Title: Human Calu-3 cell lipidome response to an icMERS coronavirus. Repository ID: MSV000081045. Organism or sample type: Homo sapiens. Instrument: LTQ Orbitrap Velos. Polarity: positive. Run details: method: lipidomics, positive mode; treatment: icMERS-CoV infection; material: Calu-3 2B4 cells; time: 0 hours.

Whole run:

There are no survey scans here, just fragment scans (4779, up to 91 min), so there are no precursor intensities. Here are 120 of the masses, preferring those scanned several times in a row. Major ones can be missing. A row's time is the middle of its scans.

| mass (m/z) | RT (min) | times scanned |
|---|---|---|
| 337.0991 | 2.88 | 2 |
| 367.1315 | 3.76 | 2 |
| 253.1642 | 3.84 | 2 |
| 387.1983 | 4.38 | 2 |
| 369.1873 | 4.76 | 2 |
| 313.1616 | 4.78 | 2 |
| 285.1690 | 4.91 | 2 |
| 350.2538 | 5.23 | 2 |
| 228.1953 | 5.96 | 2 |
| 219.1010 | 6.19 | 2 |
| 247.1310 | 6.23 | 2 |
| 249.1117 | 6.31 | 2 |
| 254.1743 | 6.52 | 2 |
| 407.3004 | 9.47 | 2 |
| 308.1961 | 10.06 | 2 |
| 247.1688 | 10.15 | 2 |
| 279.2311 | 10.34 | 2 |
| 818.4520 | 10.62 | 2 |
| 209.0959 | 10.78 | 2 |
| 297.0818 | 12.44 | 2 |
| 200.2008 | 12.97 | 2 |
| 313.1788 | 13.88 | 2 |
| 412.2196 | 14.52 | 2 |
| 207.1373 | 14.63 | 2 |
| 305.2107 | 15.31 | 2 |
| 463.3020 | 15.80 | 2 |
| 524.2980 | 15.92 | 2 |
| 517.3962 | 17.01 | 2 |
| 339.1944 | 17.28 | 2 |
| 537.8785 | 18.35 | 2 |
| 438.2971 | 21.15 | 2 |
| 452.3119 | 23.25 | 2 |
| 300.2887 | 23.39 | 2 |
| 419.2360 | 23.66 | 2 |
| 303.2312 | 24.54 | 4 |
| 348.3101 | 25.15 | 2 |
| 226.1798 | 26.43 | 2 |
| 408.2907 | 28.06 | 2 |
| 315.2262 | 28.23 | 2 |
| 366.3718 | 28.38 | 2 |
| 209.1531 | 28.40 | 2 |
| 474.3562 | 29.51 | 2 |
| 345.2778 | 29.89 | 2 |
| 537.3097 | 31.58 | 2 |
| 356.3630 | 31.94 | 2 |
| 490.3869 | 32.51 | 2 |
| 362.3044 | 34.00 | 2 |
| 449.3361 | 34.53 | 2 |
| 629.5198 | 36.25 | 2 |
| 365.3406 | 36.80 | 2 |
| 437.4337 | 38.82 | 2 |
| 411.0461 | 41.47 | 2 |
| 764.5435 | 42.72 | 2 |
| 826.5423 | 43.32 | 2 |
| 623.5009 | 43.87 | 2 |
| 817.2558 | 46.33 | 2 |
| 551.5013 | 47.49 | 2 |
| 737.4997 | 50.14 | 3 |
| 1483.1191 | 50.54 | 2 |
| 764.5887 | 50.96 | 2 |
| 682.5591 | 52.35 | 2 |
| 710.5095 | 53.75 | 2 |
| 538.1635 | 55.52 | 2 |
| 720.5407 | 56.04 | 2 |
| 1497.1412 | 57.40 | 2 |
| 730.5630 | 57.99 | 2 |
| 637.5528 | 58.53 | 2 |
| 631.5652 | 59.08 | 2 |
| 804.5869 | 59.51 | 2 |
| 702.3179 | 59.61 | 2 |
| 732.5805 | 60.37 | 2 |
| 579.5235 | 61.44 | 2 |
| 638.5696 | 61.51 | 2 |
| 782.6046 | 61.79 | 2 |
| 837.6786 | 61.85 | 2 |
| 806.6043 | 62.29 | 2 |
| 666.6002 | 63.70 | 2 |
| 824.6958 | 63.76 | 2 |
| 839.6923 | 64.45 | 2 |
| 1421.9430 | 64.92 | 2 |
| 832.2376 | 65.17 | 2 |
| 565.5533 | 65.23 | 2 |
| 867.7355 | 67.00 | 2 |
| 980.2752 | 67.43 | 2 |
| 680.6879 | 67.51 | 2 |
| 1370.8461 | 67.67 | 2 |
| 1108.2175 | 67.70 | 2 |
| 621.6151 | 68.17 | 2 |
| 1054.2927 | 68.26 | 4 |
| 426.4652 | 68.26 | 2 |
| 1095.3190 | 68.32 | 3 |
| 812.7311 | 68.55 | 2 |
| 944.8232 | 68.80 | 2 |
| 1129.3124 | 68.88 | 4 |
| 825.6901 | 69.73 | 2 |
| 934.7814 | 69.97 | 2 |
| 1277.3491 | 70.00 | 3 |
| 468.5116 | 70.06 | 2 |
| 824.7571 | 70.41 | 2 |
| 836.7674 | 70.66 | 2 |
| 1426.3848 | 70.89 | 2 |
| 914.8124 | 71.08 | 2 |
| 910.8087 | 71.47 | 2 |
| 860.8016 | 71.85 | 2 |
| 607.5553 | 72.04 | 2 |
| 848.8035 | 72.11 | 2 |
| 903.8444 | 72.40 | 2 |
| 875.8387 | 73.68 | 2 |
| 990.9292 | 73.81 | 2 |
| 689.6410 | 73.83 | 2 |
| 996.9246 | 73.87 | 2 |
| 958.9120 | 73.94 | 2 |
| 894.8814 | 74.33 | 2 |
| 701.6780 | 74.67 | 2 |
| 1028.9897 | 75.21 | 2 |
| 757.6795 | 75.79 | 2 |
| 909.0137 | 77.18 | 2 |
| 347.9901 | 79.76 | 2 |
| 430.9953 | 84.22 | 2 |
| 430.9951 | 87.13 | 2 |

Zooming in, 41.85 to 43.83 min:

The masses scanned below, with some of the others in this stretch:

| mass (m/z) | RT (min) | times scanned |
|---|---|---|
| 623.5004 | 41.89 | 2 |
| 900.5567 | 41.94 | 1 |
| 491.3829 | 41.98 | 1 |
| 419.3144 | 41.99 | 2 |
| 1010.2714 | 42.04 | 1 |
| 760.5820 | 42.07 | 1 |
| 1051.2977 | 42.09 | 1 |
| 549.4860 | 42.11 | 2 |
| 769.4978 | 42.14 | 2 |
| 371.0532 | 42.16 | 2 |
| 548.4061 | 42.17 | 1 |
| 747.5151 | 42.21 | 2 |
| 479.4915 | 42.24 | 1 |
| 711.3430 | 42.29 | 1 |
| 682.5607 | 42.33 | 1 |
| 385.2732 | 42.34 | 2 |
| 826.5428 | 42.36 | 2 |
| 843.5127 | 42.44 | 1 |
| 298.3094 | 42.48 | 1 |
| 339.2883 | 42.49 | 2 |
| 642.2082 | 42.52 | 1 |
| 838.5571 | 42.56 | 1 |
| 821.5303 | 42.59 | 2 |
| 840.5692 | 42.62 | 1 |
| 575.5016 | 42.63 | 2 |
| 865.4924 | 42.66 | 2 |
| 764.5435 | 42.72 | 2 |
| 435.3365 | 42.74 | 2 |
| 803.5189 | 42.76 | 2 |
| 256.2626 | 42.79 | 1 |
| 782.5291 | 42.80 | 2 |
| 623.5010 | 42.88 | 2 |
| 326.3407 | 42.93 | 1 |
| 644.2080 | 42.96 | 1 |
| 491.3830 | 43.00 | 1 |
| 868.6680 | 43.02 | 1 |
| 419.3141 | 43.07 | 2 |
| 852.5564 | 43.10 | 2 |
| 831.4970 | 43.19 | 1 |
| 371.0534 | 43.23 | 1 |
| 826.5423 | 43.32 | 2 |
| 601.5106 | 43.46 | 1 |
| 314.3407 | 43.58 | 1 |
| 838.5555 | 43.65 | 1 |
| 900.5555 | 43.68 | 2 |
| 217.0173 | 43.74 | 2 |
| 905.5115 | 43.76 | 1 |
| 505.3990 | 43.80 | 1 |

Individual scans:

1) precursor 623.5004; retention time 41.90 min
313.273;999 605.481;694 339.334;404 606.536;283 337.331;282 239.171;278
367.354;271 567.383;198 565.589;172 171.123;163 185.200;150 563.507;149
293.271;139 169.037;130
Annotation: The ion is C41H67O4+. A better scan would help confirm this.

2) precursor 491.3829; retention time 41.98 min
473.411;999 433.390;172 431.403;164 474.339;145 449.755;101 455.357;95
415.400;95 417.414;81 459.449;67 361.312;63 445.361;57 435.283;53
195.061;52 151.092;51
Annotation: Ion formula probably C29H51N2O4+. A better scan would help confirm this.

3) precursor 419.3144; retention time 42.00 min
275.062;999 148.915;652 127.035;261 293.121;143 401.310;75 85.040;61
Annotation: Ion formula probably C26H43O4+. A better scan would help confirm this. Some main peaks are unassigned, so the spectrum may be mixed.

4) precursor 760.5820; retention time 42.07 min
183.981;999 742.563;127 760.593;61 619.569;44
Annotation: Ion formula probably C42H83NO8P+.

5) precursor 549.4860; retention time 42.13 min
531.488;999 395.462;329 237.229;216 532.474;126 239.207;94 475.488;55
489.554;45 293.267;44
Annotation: Ion formula probably C35H65O4+. A better scan would help confirm this. Some main peaks are unassigned, so the spectrum may be mixed.

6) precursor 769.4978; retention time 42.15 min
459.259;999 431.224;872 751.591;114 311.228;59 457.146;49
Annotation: Ion formula probably C40H75NaO10P+. This ion alone may not settle the call.

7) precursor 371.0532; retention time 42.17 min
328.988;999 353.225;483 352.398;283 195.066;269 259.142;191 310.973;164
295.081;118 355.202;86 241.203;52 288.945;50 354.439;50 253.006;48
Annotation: Likely metal adduct ion. A better scan would help confirm this.

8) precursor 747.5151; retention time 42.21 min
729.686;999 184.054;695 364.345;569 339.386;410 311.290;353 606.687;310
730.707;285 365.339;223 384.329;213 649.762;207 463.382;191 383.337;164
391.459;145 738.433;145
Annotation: Ion formula probably C40H76O10P+. This ion alone may not settle the call. Some main peaks are unassigned, so the spectrum may be mixed.

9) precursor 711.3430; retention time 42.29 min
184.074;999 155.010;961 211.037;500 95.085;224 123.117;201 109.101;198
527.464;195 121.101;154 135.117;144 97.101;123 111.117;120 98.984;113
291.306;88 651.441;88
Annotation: Low-mass fragments fit 135.117 C10H15+, 123.117 C9H15+, 121.101 C9H13+, 111.117 C8H15+, 109.101 C8H13+, 97.101 C7H13+, 95.085 C7H11+. No formula scored well. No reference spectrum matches.

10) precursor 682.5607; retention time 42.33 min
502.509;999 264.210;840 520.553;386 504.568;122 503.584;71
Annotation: Likely inorganic or metal-containing ion.

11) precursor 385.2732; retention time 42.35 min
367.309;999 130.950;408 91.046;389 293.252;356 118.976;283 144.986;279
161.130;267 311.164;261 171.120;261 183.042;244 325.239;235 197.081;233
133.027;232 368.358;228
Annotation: The ion is C25H37O3+. A better scan would help confirm this. Some main peaks are unassigned, so the spectrum may be mixed.

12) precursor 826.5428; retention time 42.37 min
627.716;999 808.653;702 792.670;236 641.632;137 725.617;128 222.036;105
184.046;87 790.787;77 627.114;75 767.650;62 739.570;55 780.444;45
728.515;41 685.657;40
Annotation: Ion formula probably C48H76NO10+. This ion alone may not settle the call. Some main peaks are unassigned, so the spectrum may be mixed.

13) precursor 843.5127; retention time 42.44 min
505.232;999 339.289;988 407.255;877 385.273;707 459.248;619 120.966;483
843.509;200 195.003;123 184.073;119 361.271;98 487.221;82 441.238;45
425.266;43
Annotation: Ion formula probably C46H77NaO10P+.
Annotated peaks:
195.003: C3H9NaO6P+
339.289: C21H39O3+
361.271: C21H38NaO3+
385.273: C25H37O3+
441.238: C21H39NaO6P+
459.248: C21H41NaO7P+
487.221: C25H37NaO6P+
505.232: C25H39NaO7P+
843.509: C46H77NaO10P+ precursor

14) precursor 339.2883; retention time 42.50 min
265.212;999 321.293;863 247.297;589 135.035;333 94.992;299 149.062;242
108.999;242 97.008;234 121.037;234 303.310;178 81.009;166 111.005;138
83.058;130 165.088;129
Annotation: The ion is C21H39O3+. A better scan would help confirm this. Some main peaks are unassigned, so the spectrum may be mixed.

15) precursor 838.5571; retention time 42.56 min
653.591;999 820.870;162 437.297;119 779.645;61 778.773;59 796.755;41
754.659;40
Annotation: Ion formula probably C46H81NO10P+. A better scan would help confirm this.

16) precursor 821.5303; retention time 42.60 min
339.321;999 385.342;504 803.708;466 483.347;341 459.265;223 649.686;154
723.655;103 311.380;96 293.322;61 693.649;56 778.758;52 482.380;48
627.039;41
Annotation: Ion formula probably C46H78O10P+. A better scan would help confirm this. Some main peaks are unassigned, so the spectrum may be mixed.

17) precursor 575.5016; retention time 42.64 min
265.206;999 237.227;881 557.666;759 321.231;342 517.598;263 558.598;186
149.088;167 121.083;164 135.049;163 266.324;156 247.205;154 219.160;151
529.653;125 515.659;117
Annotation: Ion formula probably C37H67O4+.

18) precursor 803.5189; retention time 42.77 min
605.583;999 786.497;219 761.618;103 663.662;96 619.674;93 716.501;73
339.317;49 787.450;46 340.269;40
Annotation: Ion formula probably C46H76O9P+. A better scan would help confirm this. Some main peaks are unassigned, so the spectrum may be mixed.

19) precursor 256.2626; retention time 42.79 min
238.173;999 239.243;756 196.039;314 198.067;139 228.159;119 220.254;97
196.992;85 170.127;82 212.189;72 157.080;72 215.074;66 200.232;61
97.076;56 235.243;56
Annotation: Ion formula probably C16H34NO+. A better scan would help confirm this. Some main peaks are unassigned, so the spectrum may be mixed.

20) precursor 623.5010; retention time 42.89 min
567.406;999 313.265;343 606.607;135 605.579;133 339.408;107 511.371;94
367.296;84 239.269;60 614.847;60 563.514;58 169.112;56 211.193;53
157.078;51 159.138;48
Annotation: The ion is C41H67O4+. A better scan would help confirm this. Some main peaks are unassigned, so the spectrum may be mixed.

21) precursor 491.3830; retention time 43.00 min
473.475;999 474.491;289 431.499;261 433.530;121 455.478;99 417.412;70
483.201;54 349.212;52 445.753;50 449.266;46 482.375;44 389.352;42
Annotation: Ion formula probably C29H51N2O4+. A better scan would help confirm this. Some main peaks are unassigned, so the spectrum may be mixed.

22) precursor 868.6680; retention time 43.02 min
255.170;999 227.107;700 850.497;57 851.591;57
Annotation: The ion is C46H94NO13+. A better scan would help confirm this. Some main peaks are unassigned, so the spectrum may be mixed.

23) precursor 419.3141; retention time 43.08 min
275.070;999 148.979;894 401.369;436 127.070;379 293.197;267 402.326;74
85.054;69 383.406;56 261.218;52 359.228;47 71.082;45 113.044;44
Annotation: The ion is C26H43O4+. A better scan would help confirm this. Some main peaks are unassigned, so the spectrum may be mixed.

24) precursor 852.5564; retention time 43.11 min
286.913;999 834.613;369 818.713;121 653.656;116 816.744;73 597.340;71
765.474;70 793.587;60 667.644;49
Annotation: Ion formula probably C43H83NO13P+. Some main peaks are unassigned, so the spectrum may be mixed.

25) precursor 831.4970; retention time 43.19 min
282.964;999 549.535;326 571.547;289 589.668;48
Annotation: Likely the lipid PI 32:1 (C41H77O13P, [M+Na]+). A better scan would help confirm this.
Annotated peaks:
571.547: C39H71O2+

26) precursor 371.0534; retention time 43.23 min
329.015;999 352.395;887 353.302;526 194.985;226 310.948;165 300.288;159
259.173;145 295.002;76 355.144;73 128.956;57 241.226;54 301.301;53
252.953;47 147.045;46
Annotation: Likely metal adduct ion. A better scan would help confirm this.

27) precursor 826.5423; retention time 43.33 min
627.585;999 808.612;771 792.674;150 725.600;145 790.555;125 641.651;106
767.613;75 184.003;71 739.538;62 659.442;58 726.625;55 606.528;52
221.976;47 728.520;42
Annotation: Ion formula probably C41H81NO13P+. This ion alone may not settle the call.

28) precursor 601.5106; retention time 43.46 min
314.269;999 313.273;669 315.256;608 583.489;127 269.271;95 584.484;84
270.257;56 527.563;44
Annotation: Ranked ion formulas (unconfirmed): C34H69N2O6+ 0.39. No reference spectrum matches.

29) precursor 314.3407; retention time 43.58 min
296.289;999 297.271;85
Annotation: Ion formula probably C20H44NO+. A better scan would help confirm this.

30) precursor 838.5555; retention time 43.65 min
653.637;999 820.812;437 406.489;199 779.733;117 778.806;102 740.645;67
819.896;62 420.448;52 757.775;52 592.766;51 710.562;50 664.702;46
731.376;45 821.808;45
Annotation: Ion formula probably C46H81NO10P+. Some main peaks are unassigned, so the spectrum may be mixed.

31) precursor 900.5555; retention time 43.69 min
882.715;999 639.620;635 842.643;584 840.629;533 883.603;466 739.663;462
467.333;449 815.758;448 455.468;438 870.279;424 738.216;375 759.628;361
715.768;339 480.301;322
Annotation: The ion is C47H83NO13P+. This ion alone may not settle the call.

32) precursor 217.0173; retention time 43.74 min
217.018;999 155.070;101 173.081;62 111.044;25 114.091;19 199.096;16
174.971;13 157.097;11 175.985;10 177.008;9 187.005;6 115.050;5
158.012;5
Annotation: Neutral losses: C3H6 to 174.971. Low-mass fragments fit 111.044 C6H7O2+. No formula scored well. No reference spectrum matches.

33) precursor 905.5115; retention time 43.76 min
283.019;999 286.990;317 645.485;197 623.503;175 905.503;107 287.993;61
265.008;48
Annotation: Lipid PI 38:6 (C47H79O13P, [M+Na]+); chains and positions are not fixed.
Annotated peaks:
265.008: C6H11NaO8P+
283.019: C6H13NaO9P+

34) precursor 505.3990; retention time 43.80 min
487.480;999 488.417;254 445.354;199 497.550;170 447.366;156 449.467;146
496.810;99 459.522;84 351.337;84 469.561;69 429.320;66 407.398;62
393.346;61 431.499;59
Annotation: Ion formula probably C30H53N2O4+. A better scan would help confirm this.

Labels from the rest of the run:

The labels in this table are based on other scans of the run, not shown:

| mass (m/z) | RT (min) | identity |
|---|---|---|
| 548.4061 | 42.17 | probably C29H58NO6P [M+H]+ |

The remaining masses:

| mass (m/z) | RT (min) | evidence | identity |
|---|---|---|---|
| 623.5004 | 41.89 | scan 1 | probably C41H67O4+ |
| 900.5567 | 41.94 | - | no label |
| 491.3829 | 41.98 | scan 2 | tentatively C29H51N2O4+ |
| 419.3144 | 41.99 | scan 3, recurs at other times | tentatively C26H43O4+ (the spectrum may be mixed) (perhaps background, or a peak's tail) |
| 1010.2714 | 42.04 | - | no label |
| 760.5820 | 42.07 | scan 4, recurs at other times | tentatively C42H83NO8P+ (perhaps background, or a peak's tail) |
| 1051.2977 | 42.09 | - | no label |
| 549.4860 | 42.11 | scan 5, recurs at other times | tentatively C35H65O4+ (the spectrum may be mixed) (perhaps background, or a peak's tail) |
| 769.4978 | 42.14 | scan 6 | tentatively C40H75NaO10P+ |
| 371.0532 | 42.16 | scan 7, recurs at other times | probably a metal adduct ion (perhaps background, or a peak's tail) |
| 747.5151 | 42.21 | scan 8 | tentatively C40H76O10P+ (the spectrum may be mixed) |
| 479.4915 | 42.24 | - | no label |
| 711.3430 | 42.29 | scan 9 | no label |
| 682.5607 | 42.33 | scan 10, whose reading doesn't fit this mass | no label |
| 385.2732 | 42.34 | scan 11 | probably C25H37O3+ (the spectrum may be mixed) |
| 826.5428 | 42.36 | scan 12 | tentatively C48H76NO10+ (the spectrum may be mixed) |
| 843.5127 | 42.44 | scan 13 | tentatively C46H77NaO10P+ |
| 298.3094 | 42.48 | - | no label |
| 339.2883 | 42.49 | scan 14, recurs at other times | probably C21H39O3+ (the spectrum may be mixed) (perhaps background, or a peak's tail) |
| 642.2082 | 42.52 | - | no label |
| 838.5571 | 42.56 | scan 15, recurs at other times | tentatively C46H81NO10P+ (perhaps background, or a peak's tail) |
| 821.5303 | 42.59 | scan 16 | tentatively C46H78O10P+ (the spectrum may be mixed) |
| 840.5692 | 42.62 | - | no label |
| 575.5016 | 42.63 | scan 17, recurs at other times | tentatively C37H67O4+ (perhaps background, or a peak's tail) |
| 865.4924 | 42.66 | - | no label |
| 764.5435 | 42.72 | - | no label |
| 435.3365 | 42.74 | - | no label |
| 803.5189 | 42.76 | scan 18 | tentatively C46H76O9P+ (the spectrum may be mixed) |
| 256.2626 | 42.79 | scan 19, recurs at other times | tentatively C16H34NO+ (the spectrum may be mixed) (perhaps background, or a peak's tail) |
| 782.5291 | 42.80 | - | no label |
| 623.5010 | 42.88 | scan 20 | probably C41H67O4+ (the spectrum may be mixed) |
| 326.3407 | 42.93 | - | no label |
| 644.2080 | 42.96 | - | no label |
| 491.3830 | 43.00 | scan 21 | tentatively C29H51N2O4+ (the spectrum may be mixed) |
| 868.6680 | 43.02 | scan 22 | probably C46H94NO13+ (the spectrum may be mixed) |
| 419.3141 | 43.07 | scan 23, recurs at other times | probably C26H43O4+ (the spectrum may be mixed) (perhaps background, or a peak's tail) |
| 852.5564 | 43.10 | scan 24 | tentatively C43H83NO13P+ (the spectrum may be mixed) |
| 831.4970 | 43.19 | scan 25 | likely PI 32:1, C41H77O13P [M+Na]+ |
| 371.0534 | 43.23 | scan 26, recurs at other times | probably a metal adduct ion (perhaps background, or a peak's tail) |
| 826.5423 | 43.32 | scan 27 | tentatively C41H81NO13P+ |
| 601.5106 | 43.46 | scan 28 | no label |
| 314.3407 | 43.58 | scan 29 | tentatively C20H44NO+ |
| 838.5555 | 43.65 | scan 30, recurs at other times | tentatively C46H81NO10P+ (the spectrum may be mixed) (perhaps background, or a peak's tail) |
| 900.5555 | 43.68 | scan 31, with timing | probably [M+NH4]+ of the molecule that gives 905.5115 (PI 38:6) |
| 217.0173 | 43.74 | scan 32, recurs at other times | no label (perhaps background, or a peak's tail) |
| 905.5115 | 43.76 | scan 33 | PI 38:6, C47H79O13P [M+Na]+ |
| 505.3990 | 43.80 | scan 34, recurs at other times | tentatively C30H53N2O4+ (perhaps background, or a peak's tail) |

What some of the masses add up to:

- At 43.76 min, 2 masses probably come from one molecule, PI 38:6 (C47H79O13P): 905.5115 [M+Na]+ and 900.5555 [M+NH4]+.